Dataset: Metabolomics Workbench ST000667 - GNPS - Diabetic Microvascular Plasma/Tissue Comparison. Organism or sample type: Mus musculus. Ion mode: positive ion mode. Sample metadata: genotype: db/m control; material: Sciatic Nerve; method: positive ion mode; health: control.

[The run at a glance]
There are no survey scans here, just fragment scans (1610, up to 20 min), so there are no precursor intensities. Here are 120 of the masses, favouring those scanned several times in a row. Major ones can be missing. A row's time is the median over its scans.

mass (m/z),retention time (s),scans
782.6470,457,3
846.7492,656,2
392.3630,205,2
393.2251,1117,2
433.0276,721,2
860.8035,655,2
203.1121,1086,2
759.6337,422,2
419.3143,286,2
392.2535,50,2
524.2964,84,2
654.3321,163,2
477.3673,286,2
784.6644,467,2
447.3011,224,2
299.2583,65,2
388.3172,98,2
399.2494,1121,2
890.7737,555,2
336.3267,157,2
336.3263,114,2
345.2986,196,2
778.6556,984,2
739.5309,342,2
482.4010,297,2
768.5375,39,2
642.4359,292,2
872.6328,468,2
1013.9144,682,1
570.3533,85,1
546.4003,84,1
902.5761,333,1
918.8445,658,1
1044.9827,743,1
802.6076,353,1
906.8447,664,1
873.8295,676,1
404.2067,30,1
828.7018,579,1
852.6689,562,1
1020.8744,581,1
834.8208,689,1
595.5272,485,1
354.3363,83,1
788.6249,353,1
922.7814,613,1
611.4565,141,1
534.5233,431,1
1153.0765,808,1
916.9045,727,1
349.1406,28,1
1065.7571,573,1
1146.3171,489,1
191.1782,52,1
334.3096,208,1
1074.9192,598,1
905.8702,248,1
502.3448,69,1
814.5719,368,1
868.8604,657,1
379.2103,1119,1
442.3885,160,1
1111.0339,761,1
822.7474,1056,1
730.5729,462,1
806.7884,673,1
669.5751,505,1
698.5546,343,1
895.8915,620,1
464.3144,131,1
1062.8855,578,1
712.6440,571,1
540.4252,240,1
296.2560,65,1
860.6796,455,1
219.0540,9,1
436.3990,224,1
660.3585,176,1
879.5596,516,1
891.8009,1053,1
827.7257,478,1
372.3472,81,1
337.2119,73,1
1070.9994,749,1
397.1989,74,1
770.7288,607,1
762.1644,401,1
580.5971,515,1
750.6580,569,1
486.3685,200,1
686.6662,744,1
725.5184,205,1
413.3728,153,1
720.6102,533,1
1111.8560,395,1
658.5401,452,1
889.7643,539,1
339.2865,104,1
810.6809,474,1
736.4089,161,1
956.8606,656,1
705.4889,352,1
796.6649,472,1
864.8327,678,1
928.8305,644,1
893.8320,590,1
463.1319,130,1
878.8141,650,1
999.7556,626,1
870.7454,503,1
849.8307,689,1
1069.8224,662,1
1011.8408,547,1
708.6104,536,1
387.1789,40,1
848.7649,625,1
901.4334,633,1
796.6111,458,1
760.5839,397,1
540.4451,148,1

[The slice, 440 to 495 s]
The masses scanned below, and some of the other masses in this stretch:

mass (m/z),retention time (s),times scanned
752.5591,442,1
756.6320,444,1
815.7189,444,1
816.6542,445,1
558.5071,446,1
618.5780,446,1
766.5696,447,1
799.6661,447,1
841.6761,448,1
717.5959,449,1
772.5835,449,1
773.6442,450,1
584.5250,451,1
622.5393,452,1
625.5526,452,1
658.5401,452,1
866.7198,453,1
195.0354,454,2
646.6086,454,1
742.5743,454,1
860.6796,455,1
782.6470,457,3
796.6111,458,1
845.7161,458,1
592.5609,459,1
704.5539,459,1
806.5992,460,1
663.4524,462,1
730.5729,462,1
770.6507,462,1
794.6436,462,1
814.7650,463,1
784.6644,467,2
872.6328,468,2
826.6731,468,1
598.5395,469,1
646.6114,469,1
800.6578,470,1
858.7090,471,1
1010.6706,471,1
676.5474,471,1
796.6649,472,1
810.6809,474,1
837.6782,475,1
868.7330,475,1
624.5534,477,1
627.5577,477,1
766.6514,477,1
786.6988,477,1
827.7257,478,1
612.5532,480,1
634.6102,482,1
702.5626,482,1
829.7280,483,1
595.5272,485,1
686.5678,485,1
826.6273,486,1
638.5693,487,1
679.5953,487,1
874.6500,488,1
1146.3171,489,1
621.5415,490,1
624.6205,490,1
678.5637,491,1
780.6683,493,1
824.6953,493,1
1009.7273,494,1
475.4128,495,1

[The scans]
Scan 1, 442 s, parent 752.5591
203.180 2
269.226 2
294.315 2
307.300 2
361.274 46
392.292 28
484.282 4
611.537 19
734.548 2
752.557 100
[M+H]+ of PE O-38:5, C43H78NO7P. Estimated probability 0.99.
Peak formulas, by exact mass:
752.557 C43H79NO7P+ (precursor)
734.548 C43H77NO6P+ (H2O lost)
611.537 C41H71O3+
484.282 C25H43NO6P+
361.274 C23H37O3+
307.300 C21H39O+
294.315 C20H40N+
203.180 C15H23+

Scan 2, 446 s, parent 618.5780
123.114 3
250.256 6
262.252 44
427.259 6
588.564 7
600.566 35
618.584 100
Best ion formula, uncertain: C40H76NO3+. This scan alone may not settle the call.

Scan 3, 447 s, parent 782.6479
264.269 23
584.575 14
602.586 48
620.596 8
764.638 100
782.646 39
Ion C46H88NO8+, likely [M+H]+ of C46H87NO8; structure open. Estimated probability 0.94. Class: Sphingolipids.
Peak formulas, by exact mass:
782.646 C46H88NO8+ (precursor)
764.638 C46H86NO7+ (H2O lost)
620.596 C40H78NO3+
602.586 C40H76NO2+
584.575 C40H74NO+
264.269 C18H34N+

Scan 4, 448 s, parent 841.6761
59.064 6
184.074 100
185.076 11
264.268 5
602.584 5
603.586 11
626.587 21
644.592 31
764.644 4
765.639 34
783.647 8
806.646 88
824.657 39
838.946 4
A weak lead: PC O-40:4, C48H90NO7P, [M+NH4]+. Estimated probability 0.61.
Peak formulas, by exact mass:
824.657 C48H91NO7P+ (NH3 lost)
806.646 C48H89NO6P+ (H2O + NH3 lost)
626.587 C42H76NO2+
264.268 C18H34N+
184.074 C5H15NO4P+

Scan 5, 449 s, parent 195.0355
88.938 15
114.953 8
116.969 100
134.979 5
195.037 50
Reads as inorganic or metal-containing ion. Estimated probability 0.80.

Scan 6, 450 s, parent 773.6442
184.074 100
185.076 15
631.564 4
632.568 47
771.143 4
A weak lead: SM 39:1;O2, C44H89N2O6P, [M+H]+. This scan alone may not settle the call. Estimated probability 0.57.
Peak formulas, by exact mass:
184.074 C5H15NO4P+

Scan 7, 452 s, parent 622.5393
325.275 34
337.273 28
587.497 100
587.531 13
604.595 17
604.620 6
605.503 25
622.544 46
The ion is C38H72NO5+.

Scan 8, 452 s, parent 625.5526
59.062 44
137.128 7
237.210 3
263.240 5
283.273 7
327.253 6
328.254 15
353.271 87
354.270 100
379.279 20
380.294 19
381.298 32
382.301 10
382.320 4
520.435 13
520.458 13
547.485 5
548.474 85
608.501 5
Best ion formula, uncertain: C37H73N2O5+. This ion alone may not settle the call.

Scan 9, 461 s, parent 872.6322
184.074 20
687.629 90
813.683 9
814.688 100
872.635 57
Fragments are those of a phosphatidylserine. Mass fits PS 42:2, C48H90NO10P, as [M+H]+.
Peak formulas, by exact mass:
872.635 C48H91NO10P+ (precursor)
687.629 C45H83O4+

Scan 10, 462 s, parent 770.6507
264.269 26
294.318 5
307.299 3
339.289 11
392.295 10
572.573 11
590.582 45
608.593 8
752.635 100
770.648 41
Ion C45H88NO8+, likely [M+H]+ of C45H87NO8; structure open. Estimated probability 0.97.
Peak formulas, by exact mass:
770.648 C45H88NO8+ (precursor)
752.635 C45H86NO7+ (H2O lost)
572.573 C39H74NO+
392.295 C27H38NO+
339.289 C21H39O3+
294.318 C20H40N+
264.269 C18H34N+

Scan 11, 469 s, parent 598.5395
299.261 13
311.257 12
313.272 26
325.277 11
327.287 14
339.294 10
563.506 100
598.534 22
Ion C36H72NO5+, likely [M+NH4]+ of C36H68O5; structure open. Estimated probability 0.98.
Peak formulas, by exact mass:
563.506 C36H67O4+ (H2O + NH3 lost)
313.272 C19H37O3+
311.257 C19H35O3+

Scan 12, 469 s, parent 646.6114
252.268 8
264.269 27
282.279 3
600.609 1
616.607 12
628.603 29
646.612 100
The fragments point to ceramide: Cer 18:1;O2/24:2, C42H79NO3, [M+H]+.
Peak formulas, by exact mass:
646.612 C42H80NO3+ (precursor)
628.603 C42H78NO2+ (H2O lost)
616.607 C41H78NO2+ (CH2O lost)
282.279 C18H36NO+
264.269 C18H34N+
252.268 C17H34N+

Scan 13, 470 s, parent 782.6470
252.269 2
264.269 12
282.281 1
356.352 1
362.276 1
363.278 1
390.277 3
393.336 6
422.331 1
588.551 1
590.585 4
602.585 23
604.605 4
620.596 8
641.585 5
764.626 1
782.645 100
Lipid: HexCer 18:1;O2/22:1 (C46H87NO8, [M+H]+).
Peak formulas, by exact mass:
782.645 C46H88NO8+ (precursor)
641.585 C43H77O3+
620.596 C40H78NO3+
604.605 C40H78NO2+
602.585 C40H76NO2+
590.585 C39H76NO2+
393.336 C25H45O3+
356.352 C22H46NO2+
282.281 C18H36NO+
264.269 C18H34N+
252.269 C17H34N+

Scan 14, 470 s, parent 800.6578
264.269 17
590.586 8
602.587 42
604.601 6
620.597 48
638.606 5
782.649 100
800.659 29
The ion is C46H90NO9+. Estimated probability 1.00.
Peak formulas, by exact mass:
800.659 C46H90NO9+ (precursor)
782.649 C46H88NO8+ (H2O lost)
638.606 C40H80NO4+
620.597 C40H78NO3+
604.601 C40H78NO2+
602.587 C40H76NO2+
590.586 C39H76NO2+
264.269 C18H34N+

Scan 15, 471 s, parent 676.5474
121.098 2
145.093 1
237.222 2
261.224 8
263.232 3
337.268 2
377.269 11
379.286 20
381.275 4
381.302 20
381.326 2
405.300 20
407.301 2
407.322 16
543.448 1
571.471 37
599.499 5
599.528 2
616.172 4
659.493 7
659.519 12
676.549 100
The ion is C41H74NO6+. Estimated probability 0.97.
Peak formulas, by exact mass:
676.549 C41H74NO6+ (precursor)
599.528 C36H71O6+ (C5H3N lost)
571.471 C37H63O4+
405.300 C25H41O4+
381.302 C23H41O4+
379.286 C23H39O4+
377.269 C23H37O4+
261.224 C18H29O+
237.222 C16H29O+

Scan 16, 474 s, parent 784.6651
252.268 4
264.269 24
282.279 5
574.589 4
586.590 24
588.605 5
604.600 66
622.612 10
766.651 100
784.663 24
The ion is C46H90NO8+. Estimated probability 1.00. Class: Sphingolipids.
Peak formulas, by exact mass:
784.663 C46H90NO8+ (precursor)
766.651 C46H88NO7+ (H2O lost)
622.612 C40H80NO3+
604.600 C40H78NO2+
588.605 C40H78NO+
586.590 C40H76NO+
574.589 C39H76NO+
282.279 C18H36NO+
264.269 C18H34N+

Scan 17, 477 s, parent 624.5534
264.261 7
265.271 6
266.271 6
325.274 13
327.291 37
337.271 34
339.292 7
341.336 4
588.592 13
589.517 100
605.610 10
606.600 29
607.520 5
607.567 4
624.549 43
[M+NH4]+ of DG 35:2, C38H70O5 (rule-based lipid annotation).
Peak formulas, by exact mass:
589.517 C38H69O4+ (H2O + NH3 lost)
327.291 C20H39O3+
325.274 C20H37O3+

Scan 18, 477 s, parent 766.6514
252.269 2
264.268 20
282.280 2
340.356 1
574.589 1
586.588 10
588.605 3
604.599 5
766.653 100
The ion is C46H88NO7+. Estimated probability 0.96.
Peak formulas, by exact mass:
766.653 C46H88NO7+ (precursor)
604.599 C40H78NO2+
588.605 C40H78NO+
574.589 C39H76NO+
282.280 C18H36NO+
264.268 C18H34N+
252.269 C17H34N+

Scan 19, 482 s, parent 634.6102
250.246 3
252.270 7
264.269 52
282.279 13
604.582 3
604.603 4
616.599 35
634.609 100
[M+H]+ of Cer 18:1;O2/23:1, C41H79NO3 (rule-based lipid annotation).
Peak formulas, by exact mass:
634.609 C41H80NO3+ (precursor)
616.599 C41H78NO2+ (H2O lost)
604.603 C40H78NO2+ (CH2O lost)
282.279 C18H36NO+
264.269 C18H34N+
252.270 C17H34N+

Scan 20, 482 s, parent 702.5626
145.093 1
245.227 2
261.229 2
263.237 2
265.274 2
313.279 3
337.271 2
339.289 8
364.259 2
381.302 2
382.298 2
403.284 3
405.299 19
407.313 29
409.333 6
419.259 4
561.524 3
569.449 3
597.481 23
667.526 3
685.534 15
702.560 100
Neutral losses: H2O + NH3 to 667.526. Ranked ion formulas (unconfirmed): C38H76N3O8+, score 0.18. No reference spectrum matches.

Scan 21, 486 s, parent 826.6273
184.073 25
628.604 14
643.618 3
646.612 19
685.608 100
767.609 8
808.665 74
Level 4: C47H89NO8P+.
Peak formulas, by exact mass:
628.604 C42H78NO2+
184.073 C5H15NO4P+

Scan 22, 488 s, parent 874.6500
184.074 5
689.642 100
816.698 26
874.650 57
The ion is C48H93NO10P+. Estimated probability 1.00.
Peak formulas, by exact mass:
874.650 C48H93NO10P+ (precursor)
184.074 C5H15NO4P+

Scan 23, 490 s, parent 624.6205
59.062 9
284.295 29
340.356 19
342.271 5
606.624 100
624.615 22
A weak lead: Cer 40:0;O2, C40H81NO3, [M+H]+. This scan alone may not settle the call. Estimated probability 0.54.
Peak formulas, by exact mass:
606.624 C40H80NO2+ (H2O lost)
340.356 C22H46NO+
284.295 C18H38NO+

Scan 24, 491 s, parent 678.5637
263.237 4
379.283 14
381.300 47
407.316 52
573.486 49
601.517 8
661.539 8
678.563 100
Ion C41H76NO6+, likely [M+NH4]+ of C41H72O6; structure open. Estimated probability 0.99.
Peak formulas, by exact mass:
678.563 C41H76NO6+ (precursor)
661.539 C41H73O6+ (NH3 lost)
601.517 C39H69O4+ (C2H7NO2 lost)
573.486 C37H65O4+
407.316 C25H43O4+
381.300 C23H41O4+
379.283 C23H39O4+
263.237 C18H31O+

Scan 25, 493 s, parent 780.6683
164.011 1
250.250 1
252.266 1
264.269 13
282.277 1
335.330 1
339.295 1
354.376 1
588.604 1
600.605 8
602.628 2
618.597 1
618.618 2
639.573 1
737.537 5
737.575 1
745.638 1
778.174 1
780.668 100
Ion C47H90NO7+, likely [M+H-H2O]+ of C47H91NO8; structure open. Estimated probability 0.96.
Peak formulas, by exact mass:
780.668 C47H90NO7+ (precursor)
745.638 C47H85O6+ (H2O + NH3 lost)
618.618 C41H80NO2+
618.597 C44H76N+
602.628 C41H80NO+
600.605 C41H78NO+
588.604 C40H78NO+
354.376 C23H48NO+
335.330 C23H43O+
264.269 C18H34N+

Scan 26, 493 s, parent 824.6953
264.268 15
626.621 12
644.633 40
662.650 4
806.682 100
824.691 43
[M+H]+ of HexCer 43:2;O2, C49H93NO8. Estimated probability 0.99.
Peak formulas, by exact mass:
824.691 C49H94NO8+ (precursor)
806.682 C49H92NO7+ (H2O lost)
662.650 C43H84NO3+
644.633 C43H82NO2+
626.621 C43H80NO+
264.268 C18H34N+

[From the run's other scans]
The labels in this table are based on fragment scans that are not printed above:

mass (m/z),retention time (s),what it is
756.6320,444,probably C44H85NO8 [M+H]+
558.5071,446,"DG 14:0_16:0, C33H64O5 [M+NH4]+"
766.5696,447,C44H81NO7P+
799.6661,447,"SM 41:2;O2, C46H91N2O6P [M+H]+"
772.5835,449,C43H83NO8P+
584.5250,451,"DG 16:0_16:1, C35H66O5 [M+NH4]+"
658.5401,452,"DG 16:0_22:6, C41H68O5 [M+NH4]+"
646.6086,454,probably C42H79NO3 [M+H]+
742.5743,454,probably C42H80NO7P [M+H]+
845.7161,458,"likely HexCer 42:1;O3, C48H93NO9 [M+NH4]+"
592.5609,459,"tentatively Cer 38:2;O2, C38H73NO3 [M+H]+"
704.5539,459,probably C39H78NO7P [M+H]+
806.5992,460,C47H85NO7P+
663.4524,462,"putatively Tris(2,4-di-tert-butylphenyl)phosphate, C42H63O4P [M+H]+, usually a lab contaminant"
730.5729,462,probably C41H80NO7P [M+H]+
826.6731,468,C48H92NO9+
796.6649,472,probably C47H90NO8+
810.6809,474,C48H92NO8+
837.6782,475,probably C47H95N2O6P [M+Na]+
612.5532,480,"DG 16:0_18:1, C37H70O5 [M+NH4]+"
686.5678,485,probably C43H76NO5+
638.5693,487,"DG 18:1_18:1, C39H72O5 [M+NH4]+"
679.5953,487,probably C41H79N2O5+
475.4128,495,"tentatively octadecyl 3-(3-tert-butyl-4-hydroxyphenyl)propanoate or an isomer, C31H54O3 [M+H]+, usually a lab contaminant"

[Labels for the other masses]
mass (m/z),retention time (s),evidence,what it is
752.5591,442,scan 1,"PE O-38:5, C43H78NO7P [M+H]+"
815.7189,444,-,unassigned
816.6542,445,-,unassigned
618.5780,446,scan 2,tentatively C40H76NO3+
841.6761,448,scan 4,"tentatively PC O-40:4, C48H90NO7P [M+NH4]+"
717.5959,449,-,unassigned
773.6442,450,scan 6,"tentatively SM 39:1;O2, C44H89N2O6P [M+H]+"
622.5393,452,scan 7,probably C38H72NO5+
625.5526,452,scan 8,tentatively C37H73N2O5+
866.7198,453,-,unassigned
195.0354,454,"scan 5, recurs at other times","probably an inorganic or metal-containing ion (perhaps background, or a peak's tail)"
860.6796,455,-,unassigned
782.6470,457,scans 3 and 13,"HexCer 18:1;O2/22:1, C46H87NO8 [M+H]+"
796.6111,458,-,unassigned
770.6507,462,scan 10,probably C45H87NO8 [M+H]+
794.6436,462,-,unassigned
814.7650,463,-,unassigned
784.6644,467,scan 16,C46H90NO8+
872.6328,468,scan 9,"PS 42:2, C48H90NO10P [M+H]+"
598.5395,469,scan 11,probably C36H68O5 [M+NH4]+
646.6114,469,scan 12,"Cer 18:1;O2/24:2, C42H79NO3 [M+H]+"
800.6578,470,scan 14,C46H90NO9+
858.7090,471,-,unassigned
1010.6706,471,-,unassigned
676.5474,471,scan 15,C41H74NO6+
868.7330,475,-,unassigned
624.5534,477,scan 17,"DG 35:2, C38H70O5 [M+NH4]+"
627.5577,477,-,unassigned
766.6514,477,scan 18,C46H88NO7+
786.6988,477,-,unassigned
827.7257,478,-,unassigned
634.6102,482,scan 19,"Cer 18:1;O2/23:1, C41H79NO3 [M+H]+"
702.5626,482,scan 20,unassigned
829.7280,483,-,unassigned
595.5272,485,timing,probably [M+H]+ of the molecule that gives 612.5532 (DG 16:0_18:1)
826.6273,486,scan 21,C47H89NO8P+
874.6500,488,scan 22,C48H93NO10P+
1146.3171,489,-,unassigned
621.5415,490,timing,probably [M+H]+ of the molecule that gives 638.5693 (DG 18:1_18:1)
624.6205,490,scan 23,"tentatively Cer 40:0;O2, C40H81NO3 [M+H]+"
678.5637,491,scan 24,probably C41H72O6 [M+NH4]+
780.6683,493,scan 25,probably C47H91NO8 [M+H-H2O]+
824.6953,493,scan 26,"HexCer 43:2;O2, C49H93NO8 [M+H]+"
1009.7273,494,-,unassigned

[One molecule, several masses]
- At 480 s, 2 masses probably come from one molecule, DG 16:0_18:1 (C37H70O5): 612.5532 [M+NH4]+ and 595.5272 [M+H]+.
- At 487 s, 2 masses probably come from one molecule, DG 18:1_18:1 (C39H72O5): 638.5693 [M+NH4]+ and 621.5415 [M+H]+.